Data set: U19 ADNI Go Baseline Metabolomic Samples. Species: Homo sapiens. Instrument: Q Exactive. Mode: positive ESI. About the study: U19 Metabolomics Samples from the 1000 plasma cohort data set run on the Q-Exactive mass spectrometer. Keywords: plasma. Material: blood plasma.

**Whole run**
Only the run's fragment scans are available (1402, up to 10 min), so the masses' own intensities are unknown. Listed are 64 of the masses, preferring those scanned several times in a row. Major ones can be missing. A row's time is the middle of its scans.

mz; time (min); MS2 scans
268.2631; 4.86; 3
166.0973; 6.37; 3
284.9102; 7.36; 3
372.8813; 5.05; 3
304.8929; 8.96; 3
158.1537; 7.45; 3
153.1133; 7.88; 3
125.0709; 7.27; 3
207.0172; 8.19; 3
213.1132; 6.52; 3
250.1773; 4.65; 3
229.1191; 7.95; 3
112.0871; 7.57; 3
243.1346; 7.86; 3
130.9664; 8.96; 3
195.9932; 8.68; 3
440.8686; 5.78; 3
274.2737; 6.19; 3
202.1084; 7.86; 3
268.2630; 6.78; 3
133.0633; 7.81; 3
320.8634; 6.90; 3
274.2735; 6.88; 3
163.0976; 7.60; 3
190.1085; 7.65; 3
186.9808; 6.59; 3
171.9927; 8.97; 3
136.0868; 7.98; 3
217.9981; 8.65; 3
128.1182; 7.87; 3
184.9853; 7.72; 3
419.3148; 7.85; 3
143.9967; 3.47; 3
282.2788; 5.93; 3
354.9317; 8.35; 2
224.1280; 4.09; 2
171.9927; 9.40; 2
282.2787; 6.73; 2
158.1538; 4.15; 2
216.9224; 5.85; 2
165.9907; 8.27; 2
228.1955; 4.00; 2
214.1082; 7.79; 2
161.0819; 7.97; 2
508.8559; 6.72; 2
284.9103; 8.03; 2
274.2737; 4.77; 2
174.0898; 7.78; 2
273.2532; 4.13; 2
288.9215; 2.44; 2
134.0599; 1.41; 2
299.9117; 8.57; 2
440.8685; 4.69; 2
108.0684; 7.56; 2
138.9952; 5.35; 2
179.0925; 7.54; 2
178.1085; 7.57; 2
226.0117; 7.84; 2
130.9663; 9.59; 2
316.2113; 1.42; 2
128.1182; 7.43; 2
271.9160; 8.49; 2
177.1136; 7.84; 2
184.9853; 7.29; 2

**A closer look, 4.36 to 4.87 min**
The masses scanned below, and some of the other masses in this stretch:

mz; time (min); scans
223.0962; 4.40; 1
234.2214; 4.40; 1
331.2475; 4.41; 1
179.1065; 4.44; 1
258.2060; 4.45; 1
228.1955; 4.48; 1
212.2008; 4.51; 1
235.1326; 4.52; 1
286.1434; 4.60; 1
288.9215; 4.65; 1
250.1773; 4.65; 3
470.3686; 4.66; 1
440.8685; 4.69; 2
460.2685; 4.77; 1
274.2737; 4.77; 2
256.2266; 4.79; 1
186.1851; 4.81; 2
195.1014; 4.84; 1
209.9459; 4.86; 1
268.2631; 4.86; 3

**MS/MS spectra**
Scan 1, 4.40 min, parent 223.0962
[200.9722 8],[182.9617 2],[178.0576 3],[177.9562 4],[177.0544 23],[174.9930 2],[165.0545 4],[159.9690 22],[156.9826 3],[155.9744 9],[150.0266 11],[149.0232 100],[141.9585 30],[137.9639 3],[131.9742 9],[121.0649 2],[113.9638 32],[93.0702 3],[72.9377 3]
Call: Diethyl phthalate, CCOC(=O)c1ccccc1C(=O)OCC; C12H14O4, [M+H]+. No standard was run. Class: Benzene and substituted derivatives.
Structure candidates for C12H14O4 [M+H]+, most likely first: Diethyl phthalate, CCOC(=O)c1ccccc1C(=O)OCC, p=0.95; something else, p=0.05
Assigned peaks: 177.0544 = C10H9O3+ (C2H6O lost); 149.0232 = C8H5O3+ (C4H10O lost)

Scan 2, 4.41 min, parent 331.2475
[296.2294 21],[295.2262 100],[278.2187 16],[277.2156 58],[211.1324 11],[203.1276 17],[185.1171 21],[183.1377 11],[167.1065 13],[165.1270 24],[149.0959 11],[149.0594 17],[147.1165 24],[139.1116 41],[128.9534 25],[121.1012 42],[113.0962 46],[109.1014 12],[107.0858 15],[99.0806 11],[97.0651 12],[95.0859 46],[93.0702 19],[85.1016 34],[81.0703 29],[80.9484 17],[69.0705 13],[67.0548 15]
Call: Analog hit: FA 18:1;O2 | [M+H]+ | delta +15.9949 | +O. Ion C18H35O5+, neutral C18H34O5. Treat the relationship as a lead only.
Assigned peaks: 295.2262 = C18H31O3+ (2 H2O lost); 277.2156 = C18H29O2+ (3 H2O lost); 203.1276 = C10H19O4+; 183.1377 = C11H19O2+; 167.1065 = C10H15O2+; 165.1270 = C11H17O+; 149.0959 = C10H13O+; 149.0594 = C9H9O2+; 147.1165 = C11H15+; 139.1116 = C9H15O+; 121.1012 = C9H13+; 113.0962 = C7H13O+; 109.1014 = C8H13+; 107.0858 = C8H11+; 99.0806 = C6H11O+; 97.0651 = C6H9O+; 95.0859 = C7H11+; 93.0702 = C7H9+; 85.1016 = C6H13+; 81.0703 = C6H9+; 69.0705 = C5H9+; 67.0548 = C5H7+

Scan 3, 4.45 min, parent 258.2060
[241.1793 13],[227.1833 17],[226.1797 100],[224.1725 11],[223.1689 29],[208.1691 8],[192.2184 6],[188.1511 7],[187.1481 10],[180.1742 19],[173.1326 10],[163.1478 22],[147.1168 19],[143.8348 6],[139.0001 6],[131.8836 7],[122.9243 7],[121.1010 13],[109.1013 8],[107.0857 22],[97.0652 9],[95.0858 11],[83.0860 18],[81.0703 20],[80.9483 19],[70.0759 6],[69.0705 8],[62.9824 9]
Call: Ion formula C14H28NO3+; adduct and structure open.
Assigned peaks: 241.1793 = C14H25O3+ (NH3 lost); 226.1797 = C13H24NO2+ (CH4O lost); 223.1689 = C14H23O2+ (H2O + NH3 lost); 208.1691 = C13H22NO+; 187.1481 = C14H19+; 180.1742 = C12H22N+ (C2H6O3 lost); 173.1326 = C13H17+; 163.1478 = C12H19+; 147.1168 = C11H15+; 121.1010 = C9H13+; 109.1013 = C8H13+; 107.0857 = C8H11+; 97.0652 = C6H9O+; 95.0858 = C7H11+; 83.0860 = C6H11+; 81.0703 = C6H9+; 69.0705 = C5H9+

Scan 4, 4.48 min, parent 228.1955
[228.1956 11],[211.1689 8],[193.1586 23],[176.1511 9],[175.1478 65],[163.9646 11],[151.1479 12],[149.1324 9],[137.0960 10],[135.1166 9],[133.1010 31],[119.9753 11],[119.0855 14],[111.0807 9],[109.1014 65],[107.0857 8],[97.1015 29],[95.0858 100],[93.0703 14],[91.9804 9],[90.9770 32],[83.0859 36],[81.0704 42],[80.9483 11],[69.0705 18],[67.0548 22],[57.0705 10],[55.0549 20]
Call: Ion formula C13H26NO2+; adduct and structure open. Class: Fatty Acyls.
Assigned peaks: 228.1956 = C13H26NO2+ (precursor); 211.1689 = C13H23O2+ (NH3 lost); 193.1586 = C13H21O+ (H2O + NH3 lost); 175.1478 = C13H19+ (2 H2O + NH3 lost); 151.1479 = C11H19+ (C2H7NO2 lost); 149.1324 = C11H17+; 135.1166 = C10H15+; 133.1010 = C10H13+; 119.0855 = C9H11+; 111.0807 = C7H11O+; 109.1014 = C8H13+; 107.0857 = C8H11+; 97.1015 = C7H13+; 95.0858 = C7H11+; 93.0703 = C7H9+; 83.0859 = C6H11+; 81.0704 = C6H9+; 69.0705 = C5H9+; 67.0548 = C5H7+; 57.0705 = C4H9+; 55.0549 = C4H7+

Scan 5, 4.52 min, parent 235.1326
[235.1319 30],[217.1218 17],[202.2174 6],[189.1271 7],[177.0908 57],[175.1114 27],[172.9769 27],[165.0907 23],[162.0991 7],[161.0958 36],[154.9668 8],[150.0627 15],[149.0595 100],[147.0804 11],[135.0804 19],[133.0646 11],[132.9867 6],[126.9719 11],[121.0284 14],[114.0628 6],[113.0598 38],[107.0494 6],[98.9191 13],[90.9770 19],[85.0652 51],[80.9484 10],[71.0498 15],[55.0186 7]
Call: Ion formula C14H19O3+; adduct and structure open.
Assigned peaks: 235.1319 = C14H19O3+ (precursor); 217.1218 = C14H17O2+ (H2O lost); 189.1271 = C13H17O+ (CH2O2 lost); 177.0908 = C11H13O2+ (C3H6O lost); 175.1114 = C12H15O+ (C2H4O2 lost); 165.0907 = C10H13O2+ (C4H6O lost); 161.0958 = C11H13O+ (C3H6O2 lost); 149.0595 = C9H9O2+ (C5H10O lost); 147.0804 = C10H11O+ (C4H8O2 lost); 135.0804 = C9H11O+; 133.0646 = C9H9O+; 121.0284 = C7H5O2+; 113.0598 = C6H9O2+; 107.0494 = C7H7O+; 85.0652 = C5H9O+; 71.0498 = C4H7O+; 55.0186 = C3H3O+

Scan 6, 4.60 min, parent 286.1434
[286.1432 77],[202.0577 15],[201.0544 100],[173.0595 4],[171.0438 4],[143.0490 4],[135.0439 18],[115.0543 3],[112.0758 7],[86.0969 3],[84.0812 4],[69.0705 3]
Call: Putatively Piperine (C17H19NO3, [M+H]+): O=C(C=CC=Cc1ccc2c(c1)OCO2)N1CCCCC1. Compound class: Alkaloids and derivatives.
Assigned peaks: 286.1432 = C17H20NO3+ (precursor); 201.0544 = C12H9O3+ from *C(=O)C=CC=Cc1ccc2c(c1)OCO2; 173.0595 = C11H9O2+ from *C=CC=Cc1ccc2c(c1)OCO2; 171.0438 = C11H7O2+; 143.0490 = C10H7O+; 135.0439 = C8H7O2+; 115.0543 = C9H7+; 112.0758 = C6H10NO+ from *C(=O)N1CCCCC1; 86.0969 = C5H12N+ from *N1CCCCC1; 84.0812 = C5H10N+ tetrahydropyridinium (piperidine type); 69.0705 = C5H9+

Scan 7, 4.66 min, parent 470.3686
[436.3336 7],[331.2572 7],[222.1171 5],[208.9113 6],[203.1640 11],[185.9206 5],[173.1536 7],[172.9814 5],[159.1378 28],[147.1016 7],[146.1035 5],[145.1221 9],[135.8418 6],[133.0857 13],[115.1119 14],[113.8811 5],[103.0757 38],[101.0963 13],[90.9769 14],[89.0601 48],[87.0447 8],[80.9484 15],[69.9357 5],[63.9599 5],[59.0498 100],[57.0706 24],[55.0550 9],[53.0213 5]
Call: C23H52NO8+; most likely C23H48O8 as [M+NH4]+. No structure assigned. Class: Organooxygen compounds.
Structure candidates for C23H48O8 [M+NH4]+, most likely first: CCCCOCCCOCCOCCOCCOCCOCCOCCOCCCC (in silico), p=0.08; CCCCCOCCOCCOCCOCCOCCOCCOCCOCCCC, p=0.04; something else, p=0.88
Assigned peaks: 203.1640 = C11H23O3+; 173.1536 = C10H21O2+; 159.1378 = C9H19O2+; 147.1016 = C7H15O3+; 145.1221 = C8H17O2+; 133.0857 = C6H13O3+; 115.1119 = C7H15O+; 103.0757 = C5H11O2+; 101.0963 = C6H13O+; 89.0601 = C4H9O2+; 87.0447 = C4H7O2+; 59.0498 = C3H7O+; 57.0706 = C4H9+; 55.0550 = C4H7+

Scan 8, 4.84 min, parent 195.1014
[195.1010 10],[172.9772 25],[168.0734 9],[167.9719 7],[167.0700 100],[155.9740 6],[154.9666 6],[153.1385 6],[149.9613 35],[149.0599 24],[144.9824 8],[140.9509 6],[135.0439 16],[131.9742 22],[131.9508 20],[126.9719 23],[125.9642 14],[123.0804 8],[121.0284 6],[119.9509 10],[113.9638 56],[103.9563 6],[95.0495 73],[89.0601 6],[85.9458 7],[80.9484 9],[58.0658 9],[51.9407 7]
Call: C11H15O3+; most likely C11H14O3 as [M+H]+. No structure assigned.
Structure candidates for C11H14O3 [M+H]+, most likely first: Ethyl 4-ethoxybenzoate, CCOC(=O)c1ccc(OCC)cc1, p=0.46; something else, p=0.54
Assigned peaks: 195.1010 = C11H15O3+ (precursor); 167.0700 = C9H11O3+ (C2H4 lost); 149.0599 = C9H9O2+ (C2H6O lost); 135.0439 = C8H7O2+ (C3H8O lost); 123.0804 = C8H11O+ (C3H4O2 lost); 121.0284 = C7H5O2+ (C4H10O lost); 95.0495 = C6H7O+

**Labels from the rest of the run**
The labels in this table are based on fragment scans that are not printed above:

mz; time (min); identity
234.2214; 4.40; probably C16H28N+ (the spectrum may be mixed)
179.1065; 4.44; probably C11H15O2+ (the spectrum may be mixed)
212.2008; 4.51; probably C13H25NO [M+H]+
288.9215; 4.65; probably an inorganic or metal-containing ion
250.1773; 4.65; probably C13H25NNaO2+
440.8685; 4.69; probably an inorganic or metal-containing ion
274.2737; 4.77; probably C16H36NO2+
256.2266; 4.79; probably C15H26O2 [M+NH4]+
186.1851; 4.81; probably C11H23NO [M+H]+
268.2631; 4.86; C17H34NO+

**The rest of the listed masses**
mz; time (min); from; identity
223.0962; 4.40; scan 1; Diethyl phthalate, C12H14O4 [M+H]+, usually a lab contaminant
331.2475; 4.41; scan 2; probably C18H34O5 [M+H]+
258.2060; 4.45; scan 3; C14H28NO3+
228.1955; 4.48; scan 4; C13H26NO2+
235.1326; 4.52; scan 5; C14H19O3+
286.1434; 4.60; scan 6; putatively Piperine, C17H19NO3 [M+H]+
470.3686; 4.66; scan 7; probably C23H48O8 [M+NH4]+
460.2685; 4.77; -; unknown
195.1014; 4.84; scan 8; probably C11H14O3 [M+H]+
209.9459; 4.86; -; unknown